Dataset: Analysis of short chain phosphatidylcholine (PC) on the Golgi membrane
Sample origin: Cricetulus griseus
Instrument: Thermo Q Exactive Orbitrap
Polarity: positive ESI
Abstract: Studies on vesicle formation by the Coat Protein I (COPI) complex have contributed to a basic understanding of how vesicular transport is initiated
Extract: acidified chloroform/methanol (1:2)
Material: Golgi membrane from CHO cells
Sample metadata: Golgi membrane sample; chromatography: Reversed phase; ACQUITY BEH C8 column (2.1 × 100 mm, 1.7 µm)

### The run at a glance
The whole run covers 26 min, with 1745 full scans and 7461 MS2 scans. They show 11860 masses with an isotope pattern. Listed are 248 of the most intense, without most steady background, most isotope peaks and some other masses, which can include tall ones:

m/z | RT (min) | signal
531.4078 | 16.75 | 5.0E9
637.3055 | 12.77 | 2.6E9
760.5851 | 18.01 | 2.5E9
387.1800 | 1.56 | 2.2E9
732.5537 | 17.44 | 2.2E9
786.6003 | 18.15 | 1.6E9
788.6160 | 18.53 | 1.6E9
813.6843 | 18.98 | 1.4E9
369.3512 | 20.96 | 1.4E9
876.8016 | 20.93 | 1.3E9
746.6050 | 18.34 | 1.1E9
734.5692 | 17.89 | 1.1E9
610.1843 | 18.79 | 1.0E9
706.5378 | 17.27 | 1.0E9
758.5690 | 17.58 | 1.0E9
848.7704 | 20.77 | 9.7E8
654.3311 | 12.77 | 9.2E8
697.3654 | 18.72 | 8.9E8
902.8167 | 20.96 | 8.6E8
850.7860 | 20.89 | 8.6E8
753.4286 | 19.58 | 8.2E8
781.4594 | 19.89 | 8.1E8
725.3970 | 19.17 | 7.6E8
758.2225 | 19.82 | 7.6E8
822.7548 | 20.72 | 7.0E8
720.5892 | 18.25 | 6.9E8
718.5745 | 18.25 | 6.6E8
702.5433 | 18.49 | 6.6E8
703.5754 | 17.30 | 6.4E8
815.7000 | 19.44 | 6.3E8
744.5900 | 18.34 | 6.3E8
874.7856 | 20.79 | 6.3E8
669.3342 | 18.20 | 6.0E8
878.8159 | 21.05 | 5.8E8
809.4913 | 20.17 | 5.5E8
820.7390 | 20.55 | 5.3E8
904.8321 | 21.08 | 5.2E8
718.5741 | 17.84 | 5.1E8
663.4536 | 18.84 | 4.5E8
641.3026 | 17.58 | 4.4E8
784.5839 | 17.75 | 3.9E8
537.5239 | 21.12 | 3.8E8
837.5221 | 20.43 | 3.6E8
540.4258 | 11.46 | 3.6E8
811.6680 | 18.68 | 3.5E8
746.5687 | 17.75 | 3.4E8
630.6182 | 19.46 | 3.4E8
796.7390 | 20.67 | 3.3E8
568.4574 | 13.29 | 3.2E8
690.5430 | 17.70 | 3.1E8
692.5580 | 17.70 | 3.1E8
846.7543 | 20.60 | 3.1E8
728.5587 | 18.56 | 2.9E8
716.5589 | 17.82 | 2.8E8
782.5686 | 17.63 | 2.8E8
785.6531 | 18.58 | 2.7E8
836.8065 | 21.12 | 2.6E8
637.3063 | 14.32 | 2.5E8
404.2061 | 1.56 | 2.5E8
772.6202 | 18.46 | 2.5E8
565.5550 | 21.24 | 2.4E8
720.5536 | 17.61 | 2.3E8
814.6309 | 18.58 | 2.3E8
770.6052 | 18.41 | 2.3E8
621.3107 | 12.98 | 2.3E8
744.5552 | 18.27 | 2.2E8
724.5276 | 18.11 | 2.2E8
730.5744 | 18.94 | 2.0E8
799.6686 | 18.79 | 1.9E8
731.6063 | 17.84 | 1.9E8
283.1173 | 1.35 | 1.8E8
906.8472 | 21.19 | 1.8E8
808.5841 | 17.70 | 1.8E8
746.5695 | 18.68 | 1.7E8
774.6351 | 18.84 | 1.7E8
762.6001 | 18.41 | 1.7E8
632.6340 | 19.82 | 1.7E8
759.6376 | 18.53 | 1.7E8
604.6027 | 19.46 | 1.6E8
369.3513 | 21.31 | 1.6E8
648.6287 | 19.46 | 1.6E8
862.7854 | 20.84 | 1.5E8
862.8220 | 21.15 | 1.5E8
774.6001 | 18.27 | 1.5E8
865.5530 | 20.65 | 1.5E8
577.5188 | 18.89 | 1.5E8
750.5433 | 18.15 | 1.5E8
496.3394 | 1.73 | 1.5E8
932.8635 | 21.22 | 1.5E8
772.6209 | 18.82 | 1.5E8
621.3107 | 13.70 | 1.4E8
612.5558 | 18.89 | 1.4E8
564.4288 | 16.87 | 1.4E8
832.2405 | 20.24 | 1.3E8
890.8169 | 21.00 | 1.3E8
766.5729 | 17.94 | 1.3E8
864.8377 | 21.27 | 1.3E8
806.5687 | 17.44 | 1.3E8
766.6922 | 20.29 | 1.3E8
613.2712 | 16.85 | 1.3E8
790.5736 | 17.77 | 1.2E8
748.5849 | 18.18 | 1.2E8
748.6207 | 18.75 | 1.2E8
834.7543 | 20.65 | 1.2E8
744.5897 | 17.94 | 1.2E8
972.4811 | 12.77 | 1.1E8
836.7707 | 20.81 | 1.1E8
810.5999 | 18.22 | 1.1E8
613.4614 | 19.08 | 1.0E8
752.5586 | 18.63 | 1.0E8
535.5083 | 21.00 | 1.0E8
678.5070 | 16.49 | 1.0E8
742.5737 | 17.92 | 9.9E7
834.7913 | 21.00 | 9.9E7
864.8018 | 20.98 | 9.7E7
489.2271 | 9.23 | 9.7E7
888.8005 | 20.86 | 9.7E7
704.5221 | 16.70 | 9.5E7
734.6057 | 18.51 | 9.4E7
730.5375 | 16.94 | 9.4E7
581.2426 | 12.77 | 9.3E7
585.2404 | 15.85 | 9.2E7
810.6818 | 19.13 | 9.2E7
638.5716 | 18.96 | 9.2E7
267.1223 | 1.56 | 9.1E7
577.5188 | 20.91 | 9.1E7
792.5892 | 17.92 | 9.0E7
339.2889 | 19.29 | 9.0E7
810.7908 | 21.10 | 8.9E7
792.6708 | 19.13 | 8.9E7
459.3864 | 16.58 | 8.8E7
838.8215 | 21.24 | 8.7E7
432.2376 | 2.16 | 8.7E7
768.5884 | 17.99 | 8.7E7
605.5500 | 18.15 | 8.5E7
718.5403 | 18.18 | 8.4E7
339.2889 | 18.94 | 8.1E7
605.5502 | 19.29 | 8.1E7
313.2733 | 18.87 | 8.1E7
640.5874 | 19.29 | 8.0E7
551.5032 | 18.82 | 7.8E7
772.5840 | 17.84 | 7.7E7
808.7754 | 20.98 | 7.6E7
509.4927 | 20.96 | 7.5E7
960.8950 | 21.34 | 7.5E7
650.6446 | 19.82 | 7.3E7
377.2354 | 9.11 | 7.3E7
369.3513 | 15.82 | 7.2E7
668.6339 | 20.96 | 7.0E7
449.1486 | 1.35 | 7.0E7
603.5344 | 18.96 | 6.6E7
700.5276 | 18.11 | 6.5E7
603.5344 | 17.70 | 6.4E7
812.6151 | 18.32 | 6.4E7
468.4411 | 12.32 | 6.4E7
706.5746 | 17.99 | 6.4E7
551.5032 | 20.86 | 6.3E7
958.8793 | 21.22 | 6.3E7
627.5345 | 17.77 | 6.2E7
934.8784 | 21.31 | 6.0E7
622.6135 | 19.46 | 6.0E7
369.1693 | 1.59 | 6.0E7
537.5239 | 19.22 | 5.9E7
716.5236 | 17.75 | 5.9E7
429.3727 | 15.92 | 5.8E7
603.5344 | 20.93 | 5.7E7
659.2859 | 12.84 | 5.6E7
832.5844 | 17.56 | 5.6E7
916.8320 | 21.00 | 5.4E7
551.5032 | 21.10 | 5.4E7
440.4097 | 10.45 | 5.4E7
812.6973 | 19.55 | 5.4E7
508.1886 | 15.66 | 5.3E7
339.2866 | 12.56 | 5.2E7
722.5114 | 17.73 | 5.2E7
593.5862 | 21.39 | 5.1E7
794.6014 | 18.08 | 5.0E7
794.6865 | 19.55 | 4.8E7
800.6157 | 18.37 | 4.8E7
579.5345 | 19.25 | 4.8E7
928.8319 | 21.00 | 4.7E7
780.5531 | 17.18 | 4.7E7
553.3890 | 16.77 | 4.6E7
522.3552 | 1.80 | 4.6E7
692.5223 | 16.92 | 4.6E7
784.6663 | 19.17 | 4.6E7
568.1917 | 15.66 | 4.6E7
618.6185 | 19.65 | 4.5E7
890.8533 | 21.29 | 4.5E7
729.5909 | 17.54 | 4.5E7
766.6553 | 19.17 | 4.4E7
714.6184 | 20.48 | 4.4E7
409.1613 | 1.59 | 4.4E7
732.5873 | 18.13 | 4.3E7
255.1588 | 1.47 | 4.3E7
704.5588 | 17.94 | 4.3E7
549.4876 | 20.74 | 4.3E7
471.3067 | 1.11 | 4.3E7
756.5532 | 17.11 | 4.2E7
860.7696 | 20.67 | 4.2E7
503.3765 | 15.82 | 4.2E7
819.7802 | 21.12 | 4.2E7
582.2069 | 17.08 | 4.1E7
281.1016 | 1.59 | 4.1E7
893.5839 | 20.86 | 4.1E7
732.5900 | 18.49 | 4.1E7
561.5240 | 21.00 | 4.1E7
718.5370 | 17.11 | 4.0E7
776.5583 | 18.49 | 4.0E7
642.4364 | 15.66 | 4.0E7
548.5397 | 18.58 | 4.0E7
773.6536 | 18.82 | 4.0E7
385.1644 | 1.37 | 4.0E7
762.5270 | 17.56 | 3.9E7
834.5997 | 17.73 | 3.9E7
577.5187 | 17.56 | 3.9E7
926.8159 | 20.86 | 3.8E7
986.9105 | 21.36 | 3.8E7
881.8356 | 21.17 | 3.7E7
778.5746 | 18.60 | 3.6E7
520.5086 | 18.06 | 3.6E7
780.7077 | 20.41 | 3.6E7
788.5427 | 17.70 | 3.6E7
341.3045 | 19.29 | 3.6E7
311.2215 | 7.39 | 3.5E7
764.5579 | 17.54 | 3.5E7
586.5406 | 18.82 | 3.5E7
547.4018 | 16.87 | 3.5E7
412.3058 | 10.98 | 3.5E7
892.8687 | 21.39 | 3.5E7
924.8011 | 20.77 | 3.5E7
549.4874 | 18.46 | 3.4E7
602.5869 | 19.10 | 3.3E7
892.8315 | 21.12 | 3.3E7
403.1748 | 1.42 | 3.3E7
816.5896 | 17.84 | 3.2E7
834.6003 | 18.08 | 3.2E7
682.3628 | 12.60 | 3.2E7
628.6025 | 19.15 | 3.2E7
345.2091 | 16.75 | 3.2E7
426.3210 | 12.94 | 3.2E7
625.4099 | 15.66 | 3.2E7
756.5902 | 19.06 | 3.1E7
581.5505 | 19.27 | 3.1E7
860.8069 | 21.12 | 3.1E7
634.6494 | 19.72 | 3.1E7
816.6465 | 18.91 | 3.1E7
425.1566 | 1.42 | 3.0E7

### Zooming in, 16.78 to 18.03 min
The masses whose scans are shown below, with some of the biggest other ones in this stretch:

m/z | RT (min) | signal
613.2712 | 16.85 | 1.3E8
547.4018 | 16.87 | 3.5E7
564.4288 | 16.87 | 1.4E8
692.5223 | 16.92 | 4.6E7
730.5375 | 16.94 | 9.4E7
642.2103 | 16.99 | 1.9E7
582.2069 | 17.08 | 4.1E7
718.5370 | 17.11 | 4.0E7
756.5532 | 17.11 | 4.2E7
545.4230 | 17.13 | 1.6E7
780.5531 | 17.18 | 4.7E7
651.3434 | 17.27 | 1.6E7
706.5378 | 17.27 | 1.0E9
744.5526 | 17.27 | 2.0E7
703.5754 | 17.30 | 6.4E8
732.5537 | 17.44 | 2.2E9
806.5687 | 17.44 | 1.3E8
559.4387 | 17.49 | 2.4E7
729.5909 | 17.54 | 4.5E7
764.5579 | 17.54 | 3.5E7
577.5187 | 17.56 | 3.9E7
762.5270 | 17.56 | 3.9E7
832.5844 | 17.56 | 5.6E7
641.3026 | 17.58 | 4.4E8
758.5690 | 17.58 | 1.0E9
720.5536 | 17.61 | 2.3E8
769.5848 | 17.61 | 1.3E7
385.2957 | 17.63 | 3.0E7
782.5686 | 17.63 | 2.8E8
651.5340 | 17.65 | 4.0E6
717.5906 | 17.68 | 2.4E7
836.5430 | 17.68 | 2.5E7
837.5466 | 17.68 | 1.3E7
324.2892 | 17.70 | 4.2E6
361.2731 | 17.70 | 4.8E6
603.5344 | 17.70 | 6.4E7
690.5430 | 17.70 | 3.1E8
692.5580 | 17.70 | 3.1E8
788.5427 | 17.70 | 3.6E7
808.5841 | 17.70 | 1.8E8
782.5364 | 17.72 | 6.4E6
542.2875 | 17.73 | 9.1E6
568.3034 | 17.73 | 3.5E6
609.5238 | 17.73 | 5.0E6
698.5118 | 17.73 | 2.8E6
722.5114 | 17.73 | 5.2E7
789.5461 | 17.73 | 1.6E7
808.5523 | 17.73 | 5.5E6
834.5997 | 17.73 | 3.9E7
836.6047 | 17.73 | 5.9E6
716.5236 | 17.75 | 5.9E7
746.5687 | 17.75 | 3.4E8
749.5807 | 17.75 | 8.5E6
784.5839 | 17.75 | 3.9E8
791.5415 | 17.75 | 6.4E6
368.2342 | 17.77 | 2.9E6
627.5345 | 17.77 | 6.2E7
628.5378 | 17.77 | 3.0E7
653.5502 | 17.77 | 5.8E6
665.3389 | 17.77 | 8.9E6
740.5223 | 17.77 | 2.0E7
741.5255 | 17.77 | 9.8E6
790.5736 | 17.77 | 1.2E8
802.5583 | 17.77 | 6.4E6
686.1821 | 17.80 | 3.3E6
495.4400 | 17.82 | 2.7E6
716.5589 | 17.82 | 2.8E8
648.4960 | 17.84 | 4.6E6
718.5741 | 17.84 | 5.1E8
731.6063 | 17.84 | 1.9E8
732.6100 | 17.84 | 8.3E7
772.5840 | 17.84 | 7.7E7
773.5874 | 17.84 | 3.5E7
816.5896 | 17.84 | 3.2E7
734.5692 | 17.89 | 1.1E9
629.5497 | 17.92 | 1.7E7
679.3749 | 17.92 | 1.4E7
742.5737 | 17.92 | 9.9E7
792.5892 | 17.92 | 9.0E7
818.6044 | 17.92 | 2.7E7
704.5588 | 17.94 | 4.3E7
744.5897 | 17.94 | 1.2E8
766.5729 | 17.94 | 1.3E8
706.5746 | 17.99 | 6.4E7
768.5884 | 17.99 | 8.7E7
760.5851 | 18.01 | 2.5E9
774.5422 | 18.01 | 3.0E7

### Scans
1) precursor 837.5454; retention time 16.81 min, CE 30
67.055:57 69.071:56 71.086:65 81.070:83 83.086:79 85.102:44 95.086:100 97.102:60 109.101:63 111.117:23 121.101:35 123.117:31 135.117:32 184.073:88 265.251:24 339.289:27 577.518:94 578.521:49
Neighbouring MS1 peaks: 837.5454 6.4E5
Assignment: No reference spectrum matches. No formula scored well. Low-mass fragments fit 135.117 C10H15+, 121.101 C9H13+, 111.117 C8H15+, 109.101 C8H13+, 97.102 C7H13+, 95.086 C7H11+, 85.102 C6H13+, 83.086 C6H11+, 81.070 C6H9+, 71.086 C5H11+, 69.071 C5H9+, 67.055 C5H7+.

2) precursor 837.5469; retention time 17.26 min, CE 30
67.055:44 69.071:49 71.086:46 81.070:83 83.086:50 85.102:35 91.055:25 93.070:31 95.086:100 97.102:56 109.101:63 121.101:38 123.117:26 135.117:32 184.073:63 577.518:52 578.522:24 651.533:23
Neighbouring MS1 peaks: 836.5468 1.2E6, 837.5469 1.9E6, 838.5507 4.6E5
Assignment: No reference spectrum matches. No formula scored well. Low-mass fragments fit 135.117 C10H15+, 121.101 C9H13+, 109.101 C8H13+, 97.102 C7H13+, 95.086 C7H11+, 93.070 C7H9+, 91.055 C7H7+, 85.102 C6H13+, 83.086 C6H11+, 81.070 C6H9+, 71.086 C5H11+, 69.071 C5H9+, 67.055 C5H7+. Possible markers: 91.055 (benzyl or tropylium).

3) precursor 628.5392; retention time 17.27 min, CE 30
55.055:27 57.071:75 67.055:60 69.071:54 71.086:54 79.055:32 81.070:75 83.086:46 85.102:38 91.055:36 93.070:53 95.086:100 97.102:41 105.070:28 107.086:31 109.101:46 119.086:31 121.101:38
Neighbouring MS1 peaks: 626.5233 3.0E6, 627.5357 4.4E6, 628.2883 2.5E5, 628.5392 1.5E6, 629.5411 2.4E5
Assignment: Ion formula probably C41H71O4+.

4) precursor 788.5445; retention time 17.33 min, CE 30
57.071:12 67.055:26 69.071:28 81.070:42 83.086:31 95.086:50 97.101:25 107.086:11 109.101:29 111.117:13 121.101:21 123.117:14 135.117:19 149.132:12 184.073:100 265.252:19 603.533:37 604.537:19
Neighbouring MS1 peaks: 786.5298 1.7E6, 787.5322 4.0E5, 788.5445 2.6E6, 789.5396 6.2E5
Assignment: PS 36:2, C42H78NO10P, [M+H]+; phosphatidylserine by its class-specific fragments. Only the total of carbons and double bonds is known.
Fragment ions: m/z 57.071 C4H9+ | m/z 67.055 C5H7+ | m/z 69.071 C5H9+ | m/z 81.070 C6H9+ | m/z 83.086 C6H11+ | m/z 95.086 C7H11+ | m/z 97.101 C7H13+ | m/z 107.086 C8H11+ | m/z 109.101 C8H13+ | m/z 111.117 C8H15+ | m/z 121.101 C9H13+ | m/z 135.117 C10H15+ | m/z 149.132 C11H17+

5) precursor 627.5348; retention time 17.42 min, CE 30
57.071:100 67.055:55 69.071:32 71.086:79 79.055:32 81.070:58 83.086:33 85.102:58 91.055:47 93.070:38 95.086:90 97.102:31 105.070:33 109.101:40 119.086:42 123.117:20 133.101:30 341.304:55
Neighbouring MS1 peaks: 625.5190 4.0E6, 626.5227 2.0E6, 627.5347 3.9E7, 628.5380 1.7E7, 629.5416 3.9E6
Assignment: Ion formula probably C41H71O4+.
Fragment ions: m/z 57.071 C4H9+ | m/z 67.055 C5H7+ | m/z 69.071 C5H9+ | m/z 71.086 C5H11+ | m/z 79.055 C6H7+ | m/z 81.070 C6H9+ | m/z 83.086 C6H11+ | m/z 85.102 C6H13+ | m/z 91.055 C7H7+ | m/z 93.070 C7H9+ | m/z 95.086 C7H11+ | m/z 97.102 C7H13+ | m/z 105.070 C8H9+ | m/z 109.101 C8H13+ | m/z 119.086 C9H11+ | m/z 133.101 C10H13+ | m/z 341.304 C21H41O3+

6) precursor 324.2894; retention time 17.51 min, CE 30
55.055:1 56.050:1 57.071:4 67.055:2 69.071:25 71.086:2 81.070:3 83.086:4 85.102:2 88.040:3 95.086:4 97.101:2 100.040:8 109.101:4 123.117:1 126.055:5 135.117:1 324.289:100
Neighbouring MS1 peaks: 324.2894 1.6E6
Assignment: The ion is C20H38NO2+.
Fragment ions: m/z 55.055 C4H7+ | m/z 56.050 C3H6N+ | m/z 57.071 C4H9+ | m/z 67.055 C5H7+ | m/z 69.071 C5H9+ | m/z 71.086 C5H11+ | m/z 81.070 C6H9+ | m/z 83.086 C6H11+ | m/z 85.102 C6H13+ | m/z 88.040 C3H6NO2+ | m/z 95.086 C7H11+ | m/z 97.101 C7H13+ | m/z 100.040 C4H6NO2+ | m/z 109.101 C8H13+ | m/z 126.055 C6H8NO2+ (loss of C14H30) | m/z 135.117 C10H15+ (loss of C10H23NO2) | m/z 324.289 C20H38NO2+ (precursor)
Chance of each structure for C20H37NO2 [M+H]+: 4-heptadecyl-3H-1,3-oxazol-2-one, CCCCCCCCCCCCCCCCCc1coc(=O)[nH]1 0.16 | 5-heptadecyl-3H-1,3-oxazol-2-one, CCCCCCCCCCCCCCCCCc1c[nH]c(=O)o1 0.11 | 3-hexadecyl-1H-pyrrole-2,5-diol, CCCCCCCCCCCCCCCCc1cc(O)[nH]c1O 0.08 | none of these 0.65

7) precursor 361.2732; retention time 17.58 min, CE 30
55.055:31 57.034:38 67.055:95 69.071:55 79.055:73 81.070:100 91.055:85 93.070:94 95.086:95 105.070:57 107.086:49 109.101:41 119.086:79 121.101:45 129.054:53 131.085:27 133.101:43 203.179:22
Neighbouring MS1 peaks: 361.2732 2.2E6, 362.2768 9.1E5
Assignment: The ion is C23H37O3+.
Fragment ions: m/z 55.055 C4H7+ | m/z 57.034 C3H5O+ | m/z 67.055 C5H7+ | m/z 69.071 C5H9+ | m/z 79.055 C6H7+ | m/z 81.070 C6H9+ | m/z 91.055 C7H7+ | m/z 93.070 C7H9+ | m/z 95.086 C7H11+ | m/z 105.070 C8H9+ | m/z 107.086 C8H11+ | m/z 109.101 C8H13+ | m/z 119.086 C9H11+ | m/z 121.101 C9H13+ | m/z 129.054 C6H9O3+ | m/z 131.085 C10H11+ | m/z 133.101 C10H13+ | m/z 203.179 C15H23+ (loss of C8H14O3)

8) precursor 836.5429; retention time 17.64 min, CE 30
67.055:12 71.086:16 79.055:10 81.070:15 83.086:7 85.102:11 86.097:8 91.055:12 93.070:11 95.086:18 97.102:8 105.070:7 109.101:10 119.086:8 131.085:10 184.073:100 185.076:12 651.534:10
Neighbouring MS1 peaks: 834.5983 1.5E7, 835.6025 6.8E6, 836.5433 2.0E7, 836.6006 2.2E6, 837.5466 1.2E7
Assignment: Ion formula probably C46H79NO10P+. Class: Glycerophospholipids.
Fragment ions: m/z 67.055 C5H7+ | m/z 71.086 C5H11+ | m/z 79.055 C6H7+ | m/z 81.070 C6H9+ | m/z 83.086 C6H11+ | m/z 85.102 C6H13+ | m/z 86.097 C5H12N+ | m/z 91.055 C7H7+ | m/z 93.070 C7H9+ | m/z 95.086 C7H11+ | m/z 97.102 C7H13+ | m/z 105.070 C8H9+ | m/z 109.101 C8H13+ | m/z 119.086 C9H11+ | m/z 131.085 C10H11+ | m/z 184.073 C5H15NO4P+

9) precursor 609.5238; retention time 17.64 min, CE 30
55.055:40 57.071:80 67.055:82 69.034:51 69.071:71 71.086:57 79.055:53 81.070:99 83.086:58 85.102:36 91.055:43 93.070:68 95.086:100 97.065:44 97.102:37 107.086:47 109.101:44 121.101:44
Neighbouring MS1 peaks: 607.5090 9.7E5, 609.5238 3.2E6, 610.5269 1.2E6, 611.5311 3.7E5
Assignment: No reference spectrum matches. Tentative formulas, best first: C41H69O3+, score 0.84. If right, neutral C41H68O3, [M+H]+. Assuming C41H69O3+: fragments: 121.101 C9H13+, 109.101 C8H13+, 107.086 C8H11+, 97.102 C7H13+, 97.065 C6H9O+, 95.086 C7H11+, 93.070 C7H9+, 91.055 C7H7+, 85.102 C6H13+, 83.086 C6H11+, 81.070 C6H9+, 79.055 C6H7+, 71.086 C5H11+, 69.071 C5H9+, 69.034 C4H5O+, 67.055 C5H7+, 57.071 C4H9+, 55.055 C4H7+.

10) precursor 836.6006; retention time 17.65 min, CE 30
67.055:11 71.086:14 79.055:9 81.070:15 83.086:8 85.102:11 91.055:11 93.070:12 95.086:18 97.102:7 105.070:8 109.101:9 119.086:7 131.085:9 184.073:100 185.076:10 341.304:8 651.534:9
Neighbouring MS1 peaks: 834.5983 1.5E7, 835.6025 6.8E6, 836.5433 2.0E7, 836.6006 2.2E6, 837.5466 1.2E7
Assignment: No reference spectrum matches. No formula scored well. Low-mass fragments fit 131.085 C10H11+, 119.086 C9H11+, 109.101 C8H13+, 105.070 C8H9+, 97.102 C7H13+, 95.086 C7H11+, 93.070 C7H9+, 91.055 C7H7+, 85.102 C6H13+, 83.086 C6H11+, 81.070 C6H9+, 79.055 C6H7+, 71.086 C5H11+, 67.055 C5H7+. The spectrum may be mixed.

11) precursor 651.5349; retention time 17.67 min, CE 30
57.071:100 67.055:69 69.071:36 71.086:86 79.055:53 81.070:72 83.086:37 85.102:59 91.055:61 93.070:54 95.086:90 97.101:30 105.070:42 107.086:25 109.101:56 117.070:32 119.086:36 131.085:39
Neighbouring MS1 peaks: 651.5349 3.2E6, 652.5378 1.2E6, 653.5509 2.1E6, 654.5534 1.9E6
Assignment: Ion formula probably C43H71O4+.
Fragment ions: m/z 57.071 C4H9+ | m/z 67.055 C5H7+ | m/z 69.071 C5H9+ | m/z 71.086 C5H11+ | m/z 79.055 C6H7+ | m/z 81.070 C6H9+ | m/z 83.086 C6H11+ | m/z 85.102 C6H13+ | m/z 91.055 C7H7+ | m/z 93.070 C7H9+ | m/z 95.086 C7H11+ | m/z 97.101 C7H13+ | m/z 105.070 C8H9+ | m/z 107.086 C8H11+ | m/z 109.101 C8H13+ | m/z 117.070 C9H9+ | m/z 119.086 C9H11+ | m/z 131.085 C10H11+

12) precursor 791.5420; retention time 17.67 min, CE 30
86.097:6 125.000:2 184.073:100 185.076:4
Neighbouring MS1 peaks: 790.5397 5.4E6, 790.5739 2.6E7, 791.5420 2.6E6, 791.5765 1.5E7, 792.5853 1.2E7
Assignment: Ion formula probably C45H77NO8P+. The spectrum may be mixed.

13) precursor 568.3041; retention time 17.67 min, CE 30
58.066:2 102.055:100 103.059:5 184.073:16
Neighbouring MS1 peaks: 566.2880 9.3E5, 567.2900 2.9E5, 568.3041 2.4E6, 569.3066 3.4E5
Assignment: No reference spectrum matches. Tentative formulas, best first: C29H47NO8P+, score 0.19. Low-mass fragments fit 102.055 C4H8NO2+.

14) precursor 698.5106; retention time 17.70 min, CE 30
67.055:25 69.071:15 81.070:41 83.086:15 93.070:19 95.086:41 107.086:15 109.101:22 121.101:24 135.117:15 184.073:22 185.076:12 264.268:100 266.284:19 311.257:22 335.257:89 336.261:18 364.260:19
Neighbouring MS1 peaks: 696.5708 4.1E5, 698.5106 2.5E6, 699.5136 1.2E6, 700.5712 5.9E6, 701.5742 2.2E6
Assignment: The ion is C39H73NO7P+. Class: Glycerophospholipids.
Fragment ions: m/z 67.055 C5H7+ | m/z 69.071 C5H9+ | m/z 81.070 C6H9+ | m/z 83.086 C6H11+ | m/z 93.070 C7H9+ | m/z 95.086 C7H11+ | m/z 107.086 C8H11+ | m/z 109.101 C8H13+ | m/z 121.101 C9H13+ | m/z 135.117 C10H15+ | m/z 184.073 C5H15NO4P+

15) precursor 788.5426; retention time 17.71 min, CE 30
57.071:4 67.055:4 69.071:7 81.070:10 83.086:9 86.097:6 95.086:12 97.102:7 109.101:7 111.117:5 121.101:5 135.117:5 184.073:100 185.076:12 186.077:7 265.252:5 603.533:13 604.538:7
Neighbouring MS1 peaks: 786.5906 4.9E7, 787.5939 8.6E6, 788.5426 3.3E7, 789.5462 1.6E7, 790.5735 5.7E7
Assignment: Probably PS 36:2, C42H78NO10P, as [M+H]+.
Fragment ions: m/z 67.055 C5H7+ | m/z 69.071 C5H9+ | m/z 81.070 C6H9+ | m/z 83.086 C6H11+ | m/z 86.097 C5H12N+ | m/z 95.086 C7H11+ | m/z 97.102 C7H13+ | m/z 109.101 C8H13+ | m/z 111.117 C8H15+ | m/z 121.101 C9H13+ | m/z 135.117 C10H15+ | m/z 184.073 C5H15NO4P+ | m/z 265.252 C18H33O+

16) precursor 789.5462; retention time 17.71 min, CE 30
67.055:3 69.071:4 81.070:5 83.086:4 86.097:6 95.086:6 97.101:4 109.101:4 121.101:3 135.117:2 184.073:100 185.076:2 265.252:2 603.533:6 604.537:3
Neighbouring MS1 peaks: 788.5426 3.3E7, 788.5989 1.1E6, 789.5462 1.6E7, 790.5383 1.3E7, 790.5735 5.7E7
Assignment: Probably PS 36:2, C42H78NO10P, as [M+H]+. The selected precursor is its M+1 isotope peak.

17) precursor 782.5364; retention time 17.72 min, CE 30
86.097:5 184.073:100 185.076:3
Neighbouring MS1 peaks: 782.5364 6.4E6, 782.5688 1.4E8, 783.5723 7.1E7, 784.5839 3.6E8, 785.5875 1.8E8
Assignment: Ion formula probably C43H77NO9P+. The spectrum may be mixed.
Fragment ions: m/z 86.097 C5H12N+ | m/z 184.073 C5H15NO4P+

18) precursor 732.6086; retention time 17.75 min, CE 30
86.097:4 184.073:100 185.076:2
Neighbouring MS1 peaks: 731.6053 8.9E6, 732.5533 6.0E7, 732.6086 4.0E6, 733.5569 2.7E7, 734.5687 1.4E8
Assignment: The ion is C41H84N2O6P+. The selected precursor is its M+1 isotope peak. The spectrum may be mixed.

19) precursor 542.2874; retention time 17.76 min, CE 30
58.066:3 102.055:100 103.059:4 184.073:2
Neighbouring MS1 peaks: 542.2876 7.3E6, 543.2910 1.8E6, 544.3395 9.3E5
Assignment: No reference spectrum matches. Tentative formulas, best first: C27H45NO8P+, score 0.58. Low-mass fragments fit 102.055 C4H8NO2+.

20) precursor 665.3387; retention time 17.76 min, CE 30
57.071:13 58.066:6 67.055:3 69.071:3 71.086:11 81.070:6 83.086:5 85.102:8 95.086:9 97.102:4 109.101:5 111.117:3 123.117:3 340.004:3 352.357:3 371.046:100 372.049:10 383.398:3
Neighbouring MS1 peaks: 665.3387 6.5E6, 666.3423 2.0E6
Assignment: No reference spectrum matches. No formula scored well. Low-mass fragments fit 109.101 C8H13+, 95.086 C7H11+, 85.102 C6H13+, 81.070 C6H9+, 71.086 C5H11+.

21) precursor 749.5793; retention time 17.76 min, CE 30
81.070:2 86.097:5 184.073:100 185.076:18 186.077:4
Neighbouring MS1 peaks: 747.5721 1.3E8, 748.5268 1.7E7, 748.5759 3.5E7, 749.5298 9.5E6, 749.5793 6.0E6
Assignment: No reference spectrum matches. Tentative formulas, best first: C40H82N2O8P+, score 0.80. If right, neutral C40H81N2O8P, [M+H]+. Assuming C40H82N2O8P+: assigned product ions: 184.073 C5H15NO4P+, 86.097 C5H12N+. The spectrum may be mixed.

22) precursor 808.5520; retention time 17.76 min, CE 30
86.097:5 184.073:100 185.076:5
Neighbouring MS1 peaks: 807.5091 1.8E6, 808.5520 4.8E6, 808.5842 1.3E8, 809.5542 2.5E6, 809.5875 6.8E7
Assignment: Ion formula probably C45H79NO9P+. The spectrum may be mixed.
Fragment ions: m/z 86.097 C5H12N+ | m/z 184.073 C5H15NO4P+

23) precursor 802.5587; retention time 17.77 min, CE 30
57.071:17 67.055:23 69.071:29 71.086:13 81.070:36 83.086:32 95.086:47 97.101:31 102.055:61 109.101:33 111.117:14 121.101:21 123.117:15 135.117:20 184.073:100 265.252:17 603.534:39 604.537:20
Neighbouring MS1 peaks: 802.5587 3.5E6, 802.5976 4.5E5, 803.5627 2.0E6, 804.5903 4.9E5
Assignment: Likely formula C43H80NO10P ([M+H]+, ion C43H81NO10P+). Class: Glycerophospholipids.
Fragment ions: m/z 57.071 C4H9+ | m/z 67.055 C5H7+ | m/z 69.071 C5H9+ | m/z 71.086 C5H11+ | m/z 81.070 C6H9+ | m/z 83.086 C6H11+ | m/z 95.086 C7H11+ | m/z 97.101 C7H13+ | m/z 102.055 C4H8NO2+ | m/z 109.101 C8H13+ | m/z 111.117 C8H15+ | m/z 121.101 C9H13+ | m/z 135.117 C10H15+ | m/z 184.073 C5H15NO4P+ | m/z 603.534 C39H71O4+ (loss of C4H10NO6P)
Chance of each structure for C43H80NO10P [M+H]+: CCCCCC=CCC=CCCCCCCCC(=O)OC(COC(=O)CCCCCCCCCCCCCCCCC)COP(=O)(O)OCCNCC(=O)O 0.44 | CCCCCCCCC=CCCCCCCCC(=O)OCC(COP(=O)(O)OCC(NC)C(=O)O)OC(=O)CCCCCCCC=CCCCCCCCC 0.07 | CCCCCCCCC=CCCCCCCCC(=O)OCC(COP(=O)(O)OC(C)C(N)C(=O)O)OC(=O)CCCCCCCC=CCCCCCCCC 0.03 | CCCCCCCCC=CCCCCCCCC(=O)OCC(COP(=O)(O)OCC(N)C(=O)OC)OC(=O)CCCCCCCC=CCCCCCCCC 0.03 | none of these 0.43

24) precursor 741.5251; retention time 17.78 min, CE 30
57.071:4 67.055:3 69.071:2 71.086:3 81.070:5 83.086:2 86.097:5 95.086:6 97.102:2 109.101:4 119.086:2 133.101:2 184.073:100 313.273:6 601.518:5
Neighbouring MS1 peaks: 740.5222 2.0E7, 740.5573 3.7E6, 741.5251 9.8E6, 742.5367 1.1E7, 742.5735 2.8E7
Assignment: Probably PE 36:4, C41H74NO8P, as [M+H]+. The selected precursor is its M+1 isotope peak.

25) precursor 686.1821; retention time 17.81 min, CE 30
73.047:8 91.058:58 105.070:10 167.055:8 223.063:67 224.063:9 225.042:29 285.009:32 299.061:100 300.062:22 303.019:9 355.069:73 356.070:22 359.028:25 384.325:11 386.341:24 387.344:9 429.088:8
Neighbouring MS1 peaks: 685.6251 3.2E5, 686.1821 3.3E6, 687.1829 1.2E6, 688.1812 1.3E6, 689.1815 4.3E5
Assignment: Likely siloxane background ion.

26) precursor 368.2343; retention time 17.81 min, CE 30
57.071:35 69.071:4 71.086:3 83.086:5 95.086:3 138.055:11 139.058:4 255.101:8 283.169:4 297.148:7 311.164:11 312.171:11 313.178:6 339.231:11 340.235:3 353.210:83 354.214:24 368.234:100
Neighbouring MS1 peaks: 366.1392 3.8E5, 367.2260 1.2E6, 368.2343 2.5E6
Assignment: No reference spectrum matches. No formula scored well. Low-mass fragments fit 83.086 C6H11+, 69.071 C5H9+.

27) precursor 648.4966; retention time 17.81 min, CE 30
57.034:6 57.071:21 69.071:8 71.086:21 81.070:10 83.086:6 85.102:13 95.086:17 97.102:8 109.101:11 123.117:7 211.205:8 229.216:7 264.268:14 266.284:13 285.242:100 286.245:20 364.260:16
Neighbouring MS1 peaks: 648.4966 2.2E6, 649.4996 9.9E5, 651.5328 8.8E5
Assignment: The ion is C35H71NO7P+.

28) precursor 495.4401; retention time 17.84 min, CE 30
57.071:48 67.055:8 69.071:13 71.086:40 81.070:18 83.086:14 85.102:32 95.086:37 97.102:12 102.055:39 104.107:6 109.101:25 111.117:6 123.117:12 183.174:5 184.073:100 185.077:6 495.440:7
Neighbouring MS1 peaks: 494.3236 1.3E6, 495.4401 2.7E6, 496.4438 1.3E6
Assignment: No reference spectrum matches. No formula scored well. Low-mass fragments fit 111.117 C8H15+, 109.101 C8H13+, 104.107 C5H14NO+, 102.055 C4H8NO2+, 97.102 C7H13+, 95.086 C7H11+, 85.102 C6H13+, 83.086 C6H11+, 81.070 C6H9+, 71.086 C5H11+, 69.071 C5H9+, 67.055 C5H7+.

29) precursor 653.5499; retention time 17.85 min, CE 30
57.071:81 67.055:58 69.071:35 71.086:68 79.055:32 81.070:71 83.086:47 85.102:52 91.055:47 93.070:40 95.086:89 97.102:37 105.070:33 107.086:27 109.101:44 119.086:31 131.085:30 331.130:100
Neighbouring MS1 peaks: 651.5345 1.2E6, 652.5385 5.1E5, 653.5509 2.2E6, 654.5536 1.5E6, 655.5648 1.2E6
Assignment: The ion is C43H73O4+. Class: Glycerolipids.
Fragment ions: m/z 57.071 C4H9+ | m/z 67.055 C5H7+ | m/z 69.071 C5H9+ | m/z 71.086 C5H11+ | m/z 79.055 C6H7+ | m/z 81.070 C6H9+ | m/z 83.086 C6H11+ | m/z 85.102 C6H13+ | m/z 91.055 C7H7+ | m/z 93.070 C7H9+ | m/z 95.086 C7H11+ | m/z 97.102 C7H13+ | m/z 105.070 C8H9+ | m/z 107.086 C8H11+ | m/z 109.101 C8H13+ | m/z 119.086 C9H11+ | m/z 131.085 C10H11+

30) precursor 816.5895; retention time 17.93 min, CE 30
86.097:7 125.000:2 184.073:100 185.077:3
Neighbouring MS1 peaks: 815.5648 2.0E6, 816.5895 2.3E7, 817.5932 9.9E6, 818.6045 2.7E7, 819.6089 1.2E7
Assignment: Ion formula probably C46H84NNaO7P+. Class: Glycerophospholipids.
Fragment ions: m/z 86.097 C5H12N+

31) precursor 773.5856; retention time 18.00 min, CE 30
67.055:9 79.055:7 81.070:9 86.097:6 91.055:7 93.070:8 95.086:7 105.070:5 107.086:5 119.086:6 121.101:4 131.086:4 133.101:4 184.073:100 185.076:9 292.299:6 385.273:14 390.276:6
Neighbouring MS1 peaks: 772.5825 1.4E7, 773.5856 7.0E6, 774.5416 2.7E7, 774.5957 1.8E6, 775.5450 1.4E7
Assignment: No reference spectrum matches. No formula scored well. Low-mass fragments fit 119.086 C9H11+, 105.070 C8H9+, 95.086 C7H11+, 93.070 C7H9+, 91.055 C7H7+, 86.097 C5H12N+, 81.070 C6H9+, 79.055 C6H7+, 67.055 C5H7+.

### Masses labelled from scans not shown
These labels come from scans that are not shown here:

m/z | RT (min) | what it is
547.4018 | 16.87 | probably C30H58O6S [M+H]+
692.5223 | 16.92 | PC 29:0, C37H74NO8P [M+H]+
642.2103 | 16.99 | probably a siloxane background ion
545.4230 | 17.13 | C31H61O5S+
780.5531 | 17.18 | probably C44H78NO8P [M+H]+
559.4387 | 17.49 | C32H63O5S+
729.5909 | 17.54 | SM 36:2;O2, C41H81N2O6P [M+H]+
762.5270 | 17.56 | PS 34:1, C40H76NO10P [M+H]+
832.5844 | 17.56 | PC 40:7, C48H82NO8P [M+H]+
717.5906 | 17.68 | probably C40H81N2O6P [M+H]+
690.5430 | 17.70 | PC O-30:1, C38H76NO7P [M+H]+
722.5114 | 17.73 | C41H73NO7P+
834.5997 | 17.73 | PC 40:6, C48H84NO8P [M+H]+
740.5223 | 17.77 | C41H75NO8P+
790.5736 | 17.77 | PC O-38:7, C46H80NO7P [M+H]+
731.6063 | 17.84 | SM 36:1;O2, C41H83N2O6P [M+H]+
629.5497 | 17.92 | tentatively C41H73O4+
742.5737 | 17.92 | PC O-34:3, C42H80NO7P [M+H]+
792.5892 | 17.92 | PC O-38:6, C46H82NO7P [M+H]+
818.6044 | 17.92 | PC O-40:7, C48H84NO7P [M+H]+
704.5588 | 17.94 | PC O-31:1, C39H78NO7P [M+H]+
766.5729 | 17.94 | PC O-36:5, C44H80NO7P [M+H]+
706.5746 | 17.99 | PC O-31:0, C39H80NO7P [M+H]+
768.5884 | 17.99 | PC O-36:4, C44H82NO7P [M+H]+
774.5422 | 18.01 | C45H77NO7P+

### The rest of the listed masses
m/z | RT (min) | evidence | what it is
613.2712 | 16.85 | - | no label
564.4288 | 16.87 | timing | probably [M+NH4]+ of the molecule that gives 547.4018 (C30H58O6S)
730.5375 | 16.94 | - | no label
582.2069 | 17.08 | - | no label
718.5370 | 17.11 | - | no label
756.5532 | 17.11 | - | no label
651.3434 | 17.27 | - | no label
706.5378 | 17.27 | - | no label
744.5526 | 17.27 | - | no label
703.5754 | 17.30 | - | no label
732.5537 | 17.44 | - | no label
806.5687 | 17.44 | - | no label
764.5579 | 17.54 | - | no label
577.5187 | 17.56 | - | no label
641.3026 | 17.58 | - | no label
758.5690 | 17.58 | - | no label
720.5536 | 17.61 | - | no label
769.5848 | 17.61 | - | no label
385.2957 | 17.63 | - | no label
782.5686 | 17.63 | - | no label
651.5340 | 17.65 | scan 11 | tentatively C43H71O4+
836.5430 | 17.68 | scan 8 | tentatively C46H79NO10P+
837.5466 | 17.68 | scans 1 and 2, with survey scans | probably an isotope peak of 836.5430
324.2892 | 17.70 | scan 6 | C20H38NO2+
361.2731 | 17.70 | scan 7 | C23H37O3+
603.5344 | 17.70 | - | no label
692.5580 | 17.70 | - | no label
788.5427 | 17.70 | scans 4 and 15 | PS 36:2, C42H78NO10P [M+H]+
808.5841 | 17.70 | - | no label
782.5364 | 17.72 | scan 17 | tentatively C43H77NO9P+ (the spectrum may be mixed)
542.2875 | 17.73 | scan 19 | no label
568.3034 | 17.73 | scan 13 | no label
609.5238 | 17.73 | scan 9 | no label
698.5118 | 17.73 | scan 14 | C39H73NO7P+
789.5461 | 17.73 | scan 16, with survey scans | probably an isotope peak of 788.5427
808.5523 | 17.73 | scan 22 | tentatively C45H79NO9P+ (the spectrum may be mixed)
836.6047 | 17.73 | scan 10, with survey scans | probably an isotope peak of 834.5997
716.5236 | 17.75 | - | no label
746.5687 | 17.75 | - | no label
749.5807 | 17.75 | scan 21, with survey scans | probably an isotope peak of 746.5687
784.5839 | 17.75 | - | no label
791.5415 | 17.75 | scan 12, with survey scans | probably an isotope peak of 788.5427
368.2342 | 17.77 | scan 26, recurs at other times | no label (perhaps background, or a peak's tail)
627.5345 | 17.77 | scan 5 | tentatively C41H71O4+
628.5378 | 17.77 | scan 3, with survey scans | probably an isotope peak of 627.5345
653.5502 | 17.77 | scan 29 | C43H73O4+
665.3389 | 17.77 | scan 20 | no label
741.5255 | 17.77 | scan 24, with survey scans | probably an isotope peak of 740.5223
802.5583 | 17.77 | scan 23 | probably C43H80NO10P [M+H]+
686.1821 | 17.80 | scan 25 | probably a siloxane background ion
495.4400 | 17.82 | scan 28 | no label
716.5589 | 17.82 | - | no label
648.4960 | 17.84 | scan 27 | probably C35H71NO7P+
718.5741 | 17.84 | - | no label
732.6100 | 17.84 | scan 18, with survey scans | probably an isotope peak of 731.6063
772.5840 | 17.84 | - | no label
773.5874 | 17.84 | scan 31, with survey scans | probably an isotope peak of 772.5840
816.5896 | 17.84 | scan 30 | tentatively C46H84NNaO7P+
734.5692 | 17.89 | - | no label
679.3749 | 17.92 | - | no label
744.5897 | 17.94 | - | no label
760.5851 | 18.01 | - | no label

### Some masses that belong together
- At 16.87 min, 2 masses probably come from one molecule, C30H58O6S: 547.4018 [M+H]+ and 564.4288 [M+NH4]+.